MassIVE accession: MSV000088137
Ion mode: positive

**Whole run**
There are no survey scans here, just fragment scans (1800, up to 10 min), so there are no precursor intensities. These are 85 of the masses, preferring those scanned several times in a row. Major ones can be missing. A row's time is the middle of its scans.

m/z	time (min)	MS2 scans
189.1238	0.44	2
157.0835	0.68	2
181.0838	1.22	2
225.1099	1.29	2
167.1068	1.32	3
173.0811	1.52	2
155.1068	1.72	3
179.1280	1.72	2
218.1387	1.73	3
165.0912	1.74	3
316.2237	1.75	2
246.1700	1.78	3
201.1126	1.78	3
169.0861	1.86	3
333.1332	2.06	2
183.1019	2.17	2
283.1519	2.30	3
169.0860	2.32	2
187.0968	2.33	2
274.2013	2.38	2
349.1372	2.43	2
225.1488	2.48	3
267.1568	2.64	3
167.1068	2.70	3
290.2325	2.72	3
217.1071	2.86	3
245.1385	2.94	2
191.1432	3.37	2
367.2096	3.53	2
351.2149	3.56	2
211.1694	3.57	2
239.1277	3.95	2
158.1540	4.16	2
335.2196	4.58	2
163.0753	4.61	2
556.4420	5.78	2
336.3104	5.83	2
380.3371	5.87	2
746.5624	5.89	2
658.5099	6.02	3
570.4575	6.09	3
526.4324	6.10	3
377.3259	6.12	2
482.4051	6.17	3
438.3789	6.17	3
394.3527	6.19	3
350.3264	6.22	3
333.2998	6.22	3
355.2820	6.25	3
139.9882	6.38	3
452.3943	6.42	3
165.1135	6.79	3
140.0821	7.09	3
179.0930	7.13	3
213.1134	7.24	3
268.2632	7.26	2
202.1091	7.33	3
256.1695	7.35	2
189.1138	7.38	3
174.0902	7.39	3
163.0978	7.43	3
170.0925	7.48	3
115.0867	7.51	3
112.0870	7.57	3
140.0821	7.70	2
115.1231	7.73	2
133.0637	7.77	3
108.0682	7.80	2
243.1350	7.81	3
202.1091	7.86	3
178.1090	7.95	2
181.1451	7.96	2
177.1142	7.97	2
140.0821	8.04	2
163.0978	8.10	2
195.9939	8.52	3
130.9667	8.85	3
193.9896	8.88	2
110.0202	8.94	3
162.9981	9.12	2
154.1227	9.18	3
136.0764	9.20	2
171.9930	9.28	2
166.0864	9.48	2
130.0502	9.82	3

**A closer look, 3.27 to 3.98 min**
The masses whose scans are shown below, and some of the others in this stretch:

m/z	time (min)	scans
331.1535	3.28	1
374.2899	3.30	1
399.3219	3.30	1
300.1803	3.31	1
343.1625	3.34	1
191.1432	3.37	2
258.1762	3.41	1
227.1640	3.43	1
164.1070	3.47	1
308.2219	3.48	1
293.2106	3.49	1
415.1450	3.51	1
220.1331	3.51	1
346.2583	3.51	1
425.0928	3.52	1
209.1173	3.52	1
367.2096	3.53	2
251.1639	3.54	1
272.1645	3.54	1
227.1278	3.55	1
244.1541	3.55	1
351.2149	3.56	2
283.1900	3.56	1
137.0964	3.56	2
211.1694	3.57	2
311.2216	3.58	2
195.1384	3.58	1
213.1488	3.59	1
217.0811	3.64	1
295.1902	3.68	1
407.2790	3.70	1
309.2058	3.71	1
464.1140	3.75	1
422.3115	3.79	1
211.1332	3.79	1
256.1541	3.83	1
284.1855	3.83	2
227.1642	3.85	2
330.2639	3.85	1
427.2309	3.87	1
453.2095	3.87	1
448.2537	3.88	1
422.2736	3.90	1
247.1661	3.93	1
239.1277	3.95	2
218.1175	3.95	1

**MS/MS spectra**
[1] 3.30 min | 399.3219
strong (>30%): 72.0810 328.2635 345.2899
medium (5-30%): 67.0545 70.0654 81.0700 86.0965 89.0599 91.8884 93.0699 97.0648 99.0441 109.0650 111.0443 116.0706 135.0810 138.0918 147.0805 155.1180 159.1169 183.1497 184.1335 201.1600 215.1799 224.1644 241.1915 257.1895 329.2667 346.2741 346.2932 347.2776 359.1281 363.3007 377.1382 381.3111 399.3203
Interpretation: C22H43N2O4+; most likely C22H42N2O4 as [M+H]+. No structure assigned.
Annotated peaks:
67.0545 C5H7+
70.0654 C4H8N+
72.0810 C4H10N+
81.0700 C6H9+
86.0965 C5H12N+
93.0699 C7H9+
97.0648 C6H9O+
99.0441 C5H7O2+
109.0650 C7H9O+
111.0443 C6H7O2+
116.0706 C5H10NO2+
135.0810 C9H11O+
138.0918 C8H12NO+
147.0805 C10H11O+
155.1180 C8H15N2O+
159.1169 C12H15+
183.1497 C10H19N2O+
184.1335 C10H18NO2+
201.1600 C10H21N2O2+
215.1799 C16H23+
224.1644 C13H22NO2+
241.1915 C13H25N2O2+
328.2635 C22H34NO+
345.2899 C22H37N2O+ loss of 3 H2O
346.2741 C22H36NO2+ loss of 2 H2O + NH3
363.3007 C22H39N2O2+ loss of 2 H2O
381.3111 C22H41N2O3+ loss of H2O
399.3203 C22H43N2O4+ precursor

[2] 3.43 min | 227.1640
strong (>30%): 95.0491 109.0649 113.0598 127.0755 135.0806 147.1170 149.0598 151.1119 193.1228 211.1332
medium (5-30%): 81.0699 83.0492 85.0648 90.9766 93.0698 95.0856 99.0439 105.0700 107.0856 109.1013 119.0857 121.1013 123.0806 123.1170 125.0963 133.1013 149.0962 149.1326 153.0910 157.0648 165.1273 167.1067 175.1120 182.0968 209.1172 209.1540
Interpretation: Composition C13H23O3+; not identified further.
Annotated peaks:
81.0699 C6H9+
83.0492 C5H7O+
85.0648 C5H9O+
93.0698 C7H9+
95.0491 C6H7O+
95.0856 C7H11+
99.0439 C5H7O2+
105.0700 C8H9+
107.0856 C8H11+
109.0649 C7H9O+
109.1013 C8H13+
113.0598 C6H9O2+
119.0857 C9H11+
121.1013 C9H13+
123.0806 C8H11O+
123.1170 C9H15+
125.0963 C8H13O+
127.0755 C7H11O2+
133.1013 C10H13+
147.1170 C11H15+
149.0962 C10H13O+
149.1326 C11H17+ loss of C2H6O3
151.1119 C10H15O+ loss of C3H8O2
153.0910 C9H13O2+ loss of C4H10O
165.1273 C11H17O+ loss of C2H6O2
167.1067 C10H15O2+ loss of C3H8O
175.1120 C12H15O+
193.1228 C12H17O2+
209.1540 C13H21O2+ loss of H2O
211.1332 C12H19O3+ loss of CH4

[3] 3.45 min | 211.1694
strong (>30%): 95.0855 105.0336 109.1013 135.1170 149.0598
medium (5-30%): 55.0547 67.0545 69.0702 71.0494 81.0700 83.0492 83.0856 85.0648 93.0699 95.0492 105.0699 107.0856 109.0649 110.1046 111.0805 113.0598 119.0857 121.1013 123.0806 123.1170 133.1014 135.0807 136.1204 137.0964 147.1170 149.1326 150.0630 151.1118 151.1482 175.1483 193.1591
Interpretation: C13H23O2+; most likely C13H22O2 as [M+H]+. No structure assigned.
Annotated peaks:
55.0547 C4H7+
67.0545 C5H7+
69.0702 C5H9+
71.0494 C4H7O+
81.0700 C6H9+
83.0492 C5H7O+
83.0856 C6H11+
85.0648 C5H9O+
93.0699 C7H9+
95.0492 C6H7O+
95.0855 C7H11+
105.0699 C8H9+
107.0856 C8H11+
109.0649 C7H9O+
109.1013 C8H13+
111.0805 C7H11O+
113.0598 C6H9O2+ loss of C7H14
121.1013 C9H13+ loss of C4H10O2
123.0806 C8H11O+ loss of C5H12O
123.1170 C9H15+ loss of C4H8O2
133.1014 C10H13+
135.1170 C10H15+ loss of C3H8O2
137.0964 C9H13O+ loss of C4H10O
147.1170 C11H15+
149.1326 C11H17+ loss of C2H6O2
151.1118 C10H15O+ loss of C3H8O
151.1482 C11H19+ loss of C2H4O2
175.1483 C13H19+ loss of 2 H2O
193.1591 C13H21O+ loss of H2O

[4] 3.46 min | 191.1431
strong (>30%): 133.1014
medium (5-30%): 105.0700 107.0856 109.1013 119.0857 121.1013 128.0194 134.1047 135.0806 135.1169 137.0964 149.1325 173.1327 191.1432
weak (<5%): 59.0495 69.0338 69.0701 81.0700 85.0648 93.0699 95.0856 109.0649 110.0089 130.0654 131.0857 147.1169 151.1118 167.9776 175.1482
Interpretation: Composition C13H19O+; not identified further.
Ranked candidates:
CC1=CC(=O)CC(C)(C)C1C=CC(C)O as [M+H-H2O]+ (7%)
4-(2,6,6-Trimethylcyclohexa-1,3-dienyl)but-3-en-2-one, CC(=O)C=CC1=C(C)C=CCC1(C)C as [M+H]+ (5%)
CC(=O)C=CC1C(C)=CCC(O)C1(C)C as [M+H-H2O]+ (4%)
Megastigmatrienone, C=CC=CC1C(C)=CC(=O)CC1(C)C as [M+H]+ (3%)
something else (81%)
Annotated peaks:
69.0338 C4H5O+
105.0700 C8H9+ loss of C5H10O
107.0856 C8H11+ loss of C5H8O
109.1013 C8H13+ loss of C5H6O
119.0857 C9H11+ loss of C4H8O
121.1013 C9H13+ loss of C4H6O
133.1014 C10H13+ loss of C3H6O
135.0806 C9H11O+ loss of C4H8
135.1169 C10H15+ loss of C3H4O
137.0964 C9H13O+ loss of C4H6
149.1325 C11H17+ loss of C2H2O
173.1327 C13H17+ loss of H2O
191.1432 C13H19O+ precursor

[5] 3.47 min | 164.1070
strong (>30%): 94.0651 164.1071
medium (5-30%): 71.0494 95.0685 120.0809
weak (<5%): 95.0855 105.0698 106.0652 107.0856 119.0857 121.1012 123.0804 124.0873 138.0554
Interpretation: C10H14NO+; most likely C10H13NO as [M+H]+. No structure assigned.
Annotated peaks:
71.0494 C4H7O+ loss of C6H7N
94.0651 C6H8N+ loss of C4H6O
120.0809 C8H10N+ loss of C2H4O
164.1071 C10H14NO+ precursor

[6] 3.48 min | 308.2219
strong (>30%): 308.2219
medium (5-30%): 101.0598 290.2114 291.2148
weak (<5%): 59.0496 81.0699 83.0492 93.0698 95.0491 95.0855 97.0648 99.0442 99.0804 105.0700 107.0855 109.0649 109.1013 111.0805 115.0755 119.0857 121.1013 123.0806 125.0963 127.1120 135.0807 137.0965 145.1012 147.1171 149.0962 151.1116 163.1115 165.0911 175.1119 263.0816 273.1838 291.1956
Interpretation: Composition C18H30NO3+; not identified further.
Annotated peaks:
59.0496 C3H7O+
81.0699 C6H9+
83.0492 C5H7O+
93.0698 C7H9+
95.0491 C6H7O+
95.0855 C7H11+
97.0648 C6H9O+
99.0442 C5H7O2+
99.0804 C6H11O+
101.0598 C5H9O2+
105.0700 C8H9+
107.0855 C8H11+
109.0649 C7H9O+
109.1013 C8H13+
111.0805 C7H11O+
115.0755 C6H11O2+
119.0857 C9H11+
121.1013 C9H13+
123.0806 C8H11O+
125.0963 C8H13O+
127.1120 C8H15O+
135.0807 C9H11O+
137.0965 C9H13O+
145.1012 C11H13+
147.1171 C11H15+
149.0962 C10H13O+
151.1116 C10H15O+
163.1115 C11H15O+
165.0911 C10H13O2+
175.1119 C12H15O+
290.2114 C18H28NO2+ loss of H2O
291.1956 C18H27O3+ loss of NH3
308.2219 C18H30NO3+ precursor

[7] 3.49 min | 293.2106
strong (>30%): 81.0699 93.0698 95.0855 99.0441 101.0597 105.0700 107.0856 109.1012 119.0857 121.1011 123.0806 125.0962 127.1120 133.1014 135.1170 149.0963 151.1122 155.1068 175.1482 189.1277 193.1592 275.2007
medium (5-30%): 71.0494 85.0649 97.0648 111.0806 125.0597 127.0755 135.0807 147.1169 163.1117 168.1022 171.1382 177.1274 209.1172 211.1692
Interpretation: Composition C18H29O3+; not identified further.
Annotated peaks:
71.0494 C4H7O+
81.0699 C6H9+
85.0649 C5H9O+
93.0698 C7H9+
95.0855 C7H11+
97.0648 C6H9O+
99.0441 C5H7O2+
101.0597 C5H9O2+
105.0700 C8H9+
107.0856 C8H11+
109.1012 C8H13+
111.0806 C7H11O+
119.0857 C9H11+
121.1011 C9H13+
123.0806 C8H11O+
125.0597 C7H9O2+
125.0962 C8H13O+
127.0755 C7H11O2+
127.1120 C8H15O+
133.1014 C10H13+
135.0807 C9H11O+
135.1170 C10H15+
147.1169 C11H15+
149.0963 C10H13O+
151.1122 C10H15O+
155.1068 C9H15O2+
163.1117 C11H15O+
171.1382 C10H19O2+
175.1482 C13H19+
177.1274 C12H17O+
189.1277 C13H17O+
193.1592 C13H21O+
209.1172 C12H17O3+ loss of C6H12
211.1692 C13H23O2+ loss of C5H6O
275.2007 C18H27O2+ loss of H2O

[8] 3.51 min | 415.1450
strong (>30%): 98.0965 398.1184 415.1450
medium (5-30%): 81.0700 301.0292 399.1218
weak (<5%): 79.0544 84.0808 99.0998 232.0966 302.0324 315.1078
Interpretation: C17H20F6N2O3, seen as [M+H]+. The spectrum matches flecainide, C1CCCNC1CNC(=O)c1cc(OCC(F)(F)F)ccc1OCC(F)(F)F (MSI level 2).
Annotated peaks:
79.0544 C6H7+
81.0700 C6H9+
84.0808 C5H10N+ tetrahydropyridinium (piperidine type)
98.0965 C6H12N+ (piece *CC1CCCCN1)
232.0966 C8H14F4NO2+
301.0292 C11H7F6O3+ (piece *C(=O)c1cc(OCC(F)(F)F)ccc1OCC(F)(F)F)
398.1184 C17H18F6NO3+ loss of NH3
415.1450 C17H21F6N2O3+ precursor

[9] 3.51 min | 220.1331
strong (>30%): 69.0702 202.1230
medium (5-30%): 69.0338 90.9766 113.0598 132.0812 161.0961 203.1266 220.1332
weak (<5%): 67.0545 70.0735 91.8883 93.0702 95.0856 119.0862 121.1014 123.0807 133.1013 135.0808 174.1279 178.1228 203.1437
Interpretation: Composition C13H18NO2+; not identified further.
Annotated peaks:
69.0338 C4H5O+
69.0702 C5H9+
113.0598 C6H9O2+
132.0812 C9H10N+ loss of C4H8O2
161.0961 C11H13O+ loss of C2H5NO
202.1230 C13H16NO+ loss of H2O
220.1332 C13H18NO2+ precursor

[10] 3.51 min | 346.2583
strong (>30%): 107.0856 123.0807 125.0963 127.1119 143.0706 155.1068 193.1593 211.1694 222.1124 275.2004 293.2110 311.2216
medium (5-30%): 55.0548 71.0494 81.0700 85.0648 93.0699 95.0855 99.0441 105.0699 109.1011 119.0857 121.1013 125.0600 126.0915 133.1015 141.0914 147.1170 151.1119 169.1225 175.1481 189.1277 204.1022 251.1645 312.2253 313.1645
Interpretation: C18H36NO5+; most likely C18H32O5 as [M+NH4]+. No structure assigned.
Annotated peaks:
55.0548 C4H7+
71.0494 C4H7O+
81.0700 C6H9+
85.0648 C5H9O+
93.0699 C7H9+
95.0855 C7H11+
99.0441 C5H7O2+
105.0699 C8H9+
107.0856 C8H11+
109.1011 C8H13+
119.0857 C9H11+
121.1013 C9H13+
123.0807 C8H11O+
125.0600 C7H9O2+
125.0963 C8H13O+
127.1119 C8H15O+
133.1015 C10H13+
141.0914 C8H13O2+
143.0706 C7H11O3+
147.1170 C11H15+
151.1119 C10H15O+
155.1068 C9H15O2+
169.1225 C10H17O2+
175.1481 C13H19+
189.1277 C13H17O+
211.1694 C13H23O2+
251.1645 C15H23O3+
275.2004 C18H27O2+
293.2110 C18H29O3+ loss of 2 H2O + NH3
311.2216 C18H31O4+ loss of H2O + NH3

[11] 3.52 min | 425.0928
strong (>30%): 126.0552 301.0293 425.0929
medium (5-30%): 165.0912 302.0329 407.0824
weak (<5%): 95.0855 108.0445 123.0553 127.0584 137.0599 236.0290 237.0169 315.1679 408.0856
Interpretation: Formula C15H11F3N8O4 ([M+H]+), rings plus double bonds: 13. No structure assigned.
Annotated peaks:
108.0445 C6H6NO+
126.0552 C6H8NO2+
407.0824 C15H10F3N8O3+ loss of H2O
425.0929 C15H12F3N8O4+ precursor

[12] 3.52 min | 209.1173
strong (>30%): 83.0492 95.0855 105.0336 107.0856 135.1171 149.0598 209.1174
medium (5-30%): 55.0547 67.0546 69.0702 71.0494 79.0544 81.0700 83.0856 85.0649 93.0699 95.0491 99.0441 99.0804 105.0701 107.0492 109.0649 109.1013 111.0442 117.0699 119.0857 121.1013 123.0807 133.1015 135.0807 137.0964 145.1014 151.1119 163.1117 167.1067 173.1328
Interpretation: Composition C12H17O3+; not identified further.
Annotated peaks:
55.0547 C4H7+
67.0546 C5H7+
69.0702 C5H9+
71.0494 C4H7O+
79.0544 C6H7+
81.0700 C6H9+
83.0492 C5H7O+
83.0856 C6H11+
85.0649 C5H9O+
93.0699 C7H9+
95.0491 C6H7O+
95.0855 C7H11+
99.0441 C5H7O2+
99.0804 C6H11O+
105.0336 C7H5O+
105.0701 C8H9+
107.0492 C7H7O+
107.0856 C8H11+
109.0649 C7H9O+
109.1013 C8H13+
111.0442 C6H7O2+ loss of C6H10O
117.0699 C9H9+ loss of C3H8O3
119.0857 C9H11+ loss of C3H6O3
121.1013 C9H13+ loss of C3H4O3
123.0807 C8H11O+ loss of C4H6O2
133.1015 C10H13+ loss of C2H4O3
135.0807 C9H11O+ loss of C3H6O2
135.1171 C10H15+ loss of C2H2O3
137.0964 C9H13O+ loss of C3H4O2
145.1014 C11H13+ loss of CH2O2 + H2O
149.0598 C9H9O2+ loss of C3H8O
151.1119 C10H15O+ loss of C2H2O2
163.1117 C11H15O+ loss of CH2O2
167.1067 C10H15O2+ loss of C2H2O
209.1174 C12H17O3+ precursor

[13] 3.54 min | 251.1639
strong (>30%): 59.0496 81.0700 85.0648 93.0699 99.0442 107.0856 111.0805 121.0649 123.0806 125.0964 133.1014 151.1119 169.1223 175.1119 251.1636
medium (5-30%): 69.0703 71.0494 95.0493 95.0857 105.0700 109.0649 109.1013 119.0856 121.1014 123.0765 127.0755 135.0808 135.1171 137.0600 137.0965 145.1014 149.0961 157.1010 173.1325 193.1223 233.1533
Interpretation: Composition C15H23O3+; not identified further.
Annotated peaks:
59.0496 C3H7O+
69.0703 C5H9+
71.0494 C4H7O+
81.0700 C6H9+
85.0648 C5H9O+
93.0699 C7H9+
95.0493 C6H7O+
95.0857 C7H11+
99.0442 C5H7O2+
105.0700 C8H9+
107.0856 C8H11+
109.0649 C7H9O+
109.1013 C8H13+
111.0805 C7H11O+
119.0856 C9H11+
121.0649 C8H9O+
121.1014 C9H13+
123.0806 C8H11O+
125.0964 C8H13O+
127.0755 C7H11O2+
133.1014 C10H13+
135.0808 C9H11O+
135.1171 C10H15+
137.0600 C8H9O2+
137.0965 C9H13O+
145.1014 C11H13+
149.0961 C10H13O+
151.1119 C10H15O+
157.1010 C12H13+
169.1223 C10H17O2+ loss of C5H6O
173.1325 C13H17+ loss of C2H6O3
175.1119 C12H15O+ loss of C3H8O2
193.1223 C12H17O2+ loss of C3H6O
233.1533 C15H21O2+ loss of H2O
251.1636 C15H23O3+ precursor

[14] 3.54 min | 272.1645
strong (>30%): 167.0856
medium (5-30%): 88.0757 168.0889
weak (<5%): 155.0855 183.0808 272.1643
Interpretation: Level 2: Diphenhydramine-N-oxide | C17H21NO2 | [M+H]+ | C[N+](C)([O-])CCOC(c1ccccc1)c1ccccc1.
Annotated peaks:
88.0757 C4H10NO+ (piece *CC[N+](C)(C)[O-])
155.0855 C12H11+
167.0856 C13H11+ (piece *C(c1ccccc1)c1ccccc1)
272.1643 C17H22NO2+ precursor

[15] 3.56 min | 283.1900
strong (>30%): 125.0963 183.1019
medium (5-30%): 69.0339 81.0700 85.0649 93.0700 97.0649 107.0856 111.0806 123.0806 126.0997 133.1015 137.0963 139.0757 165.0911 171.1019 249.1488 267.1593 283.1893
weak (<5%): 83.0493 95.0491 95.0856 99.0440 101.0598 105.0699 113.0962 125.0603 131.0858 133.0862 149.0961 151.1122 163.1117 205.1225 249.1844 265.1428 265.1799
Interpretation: C16H27O4+; most likely C16H26O4 as [M+H]+. No structure assigned.
Annotated peaks:
69.0339 C4H5O+
81.0700 C6H9+
85.0649 C5H9O+
93.0700 C7H9+
97.0649 C6H9O+
101.0598 C5H9O2+
107.0856 C8H11+
111.0806 C7H11O+
123.0806 C8H11O+
125.0963 C8H13O+
133.1015 C10H13+
137.0963 C9H13O+
139.0757 C8H11O2+
151.1122 C10H15O+
165.0911 C10H13O2+
171.1019 C9H15O3+
183.1019 C10H15O3+
249.1488 C15H21O3+
265.1799 C16H25O3+ loss of H2O
267.1593 C15H23O4+ loss of CH4
283.1893 C16H27O4+ precursor

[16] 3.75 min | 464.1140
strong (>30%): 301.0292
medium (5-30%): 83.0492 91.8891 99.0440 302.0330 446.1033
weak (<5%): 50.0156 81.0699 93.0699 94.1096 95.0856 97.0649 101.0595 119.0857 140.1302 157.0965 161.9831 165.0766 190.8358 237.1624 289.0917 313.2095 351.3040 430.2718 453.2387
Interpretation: Formula only (level 4): ion C18H16F2N7O6+; adduct uncertain.
Annotated peaks:
81.0699 C6H9+
83.0492 C5H7O+
95.0856 C7H11+
99.0440 C5H7O2+
119.0857 C9H11+
446.1033 C18H14F2N7O5+ loss of H2O

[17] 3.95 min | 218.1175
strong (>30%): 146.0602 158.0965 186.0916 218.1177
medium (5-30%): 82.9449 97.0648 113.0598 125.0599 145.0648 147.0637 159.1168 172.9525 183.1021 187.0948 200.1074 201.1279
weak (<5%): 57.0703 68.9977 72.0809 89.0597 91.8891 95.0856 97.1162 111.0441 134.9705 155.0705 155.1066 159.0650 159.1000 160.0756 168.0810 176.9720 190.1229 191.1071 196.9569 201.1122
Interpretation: C13H16NO2+; most likely C13H15NO2 as [M+H]+. No structure assigned.
Annotated peaks:
97.0648 C6H9O+
111.0441 C6H7O2+
113.0598 C6H9O2+
125.0599 C7H9O2+ loss of C6H7N
145.0648 C10H9O+ loss of C3H7NO
146.0602 C9H8NO+ loss of C4H8O
158.0965 C11H12N+ loss of C2H4O2
159.1168 C12H15+ loss of CHNO2
186.0916 C12H12NO+ loss of CH4O
190.1229 C12H16NO+ loss of CO
200.1074 C13H14NO+ loss of H2O
218.1177 C13H16NO2+ precursor

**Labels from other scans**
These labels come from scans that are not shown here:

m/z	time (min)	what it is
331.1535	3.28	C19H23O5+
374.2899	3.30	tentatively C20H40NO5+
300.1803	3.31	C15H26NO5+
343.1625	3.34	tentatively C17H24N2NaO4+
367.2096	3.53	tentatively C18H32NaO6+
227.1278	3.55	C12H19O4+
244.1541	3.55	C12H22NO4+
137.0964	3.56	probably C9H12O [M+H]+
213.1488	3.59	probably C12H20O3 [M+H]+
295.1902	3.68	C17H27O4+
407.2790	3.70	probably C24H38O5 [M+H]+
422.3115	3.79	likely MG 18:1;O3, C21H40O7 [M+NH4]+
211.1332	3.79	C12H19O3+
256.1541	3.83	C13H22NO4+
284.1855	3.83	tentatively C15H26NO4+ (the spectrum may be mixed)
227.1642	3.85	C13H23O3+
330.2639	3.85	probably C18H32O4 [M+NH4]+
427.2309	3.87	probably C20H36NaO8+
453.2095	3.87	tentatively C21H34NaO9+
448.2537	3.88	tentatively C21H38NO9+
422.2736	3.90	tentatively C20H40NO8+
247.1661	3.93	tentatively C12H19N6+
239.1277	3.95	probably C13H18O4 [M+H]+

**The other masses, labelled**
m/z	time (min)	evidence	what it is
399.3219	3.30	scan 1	probably C22H42N2O4 [M+H]+
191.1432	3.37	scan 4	C13H19O+
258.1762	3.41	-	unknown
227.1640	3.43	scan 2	C13H23O3+
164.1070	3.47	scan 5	probably C10H13NO [M+H]+
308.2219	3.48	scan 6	C18H30NO3+
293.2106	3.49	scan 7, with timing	probably [M+H-2H2O]+ of the molecule that gives 346.2583 (C18H32O5)
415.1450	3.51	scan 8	putatively flecainide, C17H20F6N2O3 [M+H]+
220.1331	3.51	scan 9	C13H18NO2+
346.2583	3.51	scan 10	probably C18H32O5 [M+NH4]+
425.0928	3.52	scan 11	probably C15H11F3N8O4 [M+H]+
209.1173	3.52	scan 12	C12H17O3+
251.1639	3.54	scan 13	C15H23O3+
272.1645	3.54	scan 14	putatively Diphenhydramine-N-oxide, C17H21NO2 [M+H]+
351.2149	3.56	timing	probably [M+Na]+ of the molecule that gives 346.2583 (C18H32O5)
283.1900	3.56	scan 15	probably C16H26O4 [M+H]+
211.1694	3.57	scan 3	probably C13H22O2 [M+H]+
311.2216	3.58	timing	probably [M+H-H2O]+ of the molecule that gives 346.2583 (C18H32O5)
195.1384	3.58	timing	probably [M+H-H2O]+ of the molecule that gives 213.1488 (C12H20O3)
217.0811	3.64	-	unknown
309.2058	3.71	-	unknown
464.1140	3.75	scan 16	C18H16F2N7O6+
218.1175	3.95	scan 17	probably C13H15NO2 [M+H]+

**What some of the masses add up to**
- At 3.51 min, 4 masses probably come from one molecule, C18H32O5: 346.2583 [M+NH4]+, 351.2149 [M+Na]+, 311.2216 [M+H-H2O]+ and 293.2106 [M+H-2H2O]+.
- At 3.59 min, 2 masses probably come from one molecule, C12H20O3: 213.1488 [M+H]+ and 195.1384 [M+H-H2O]+.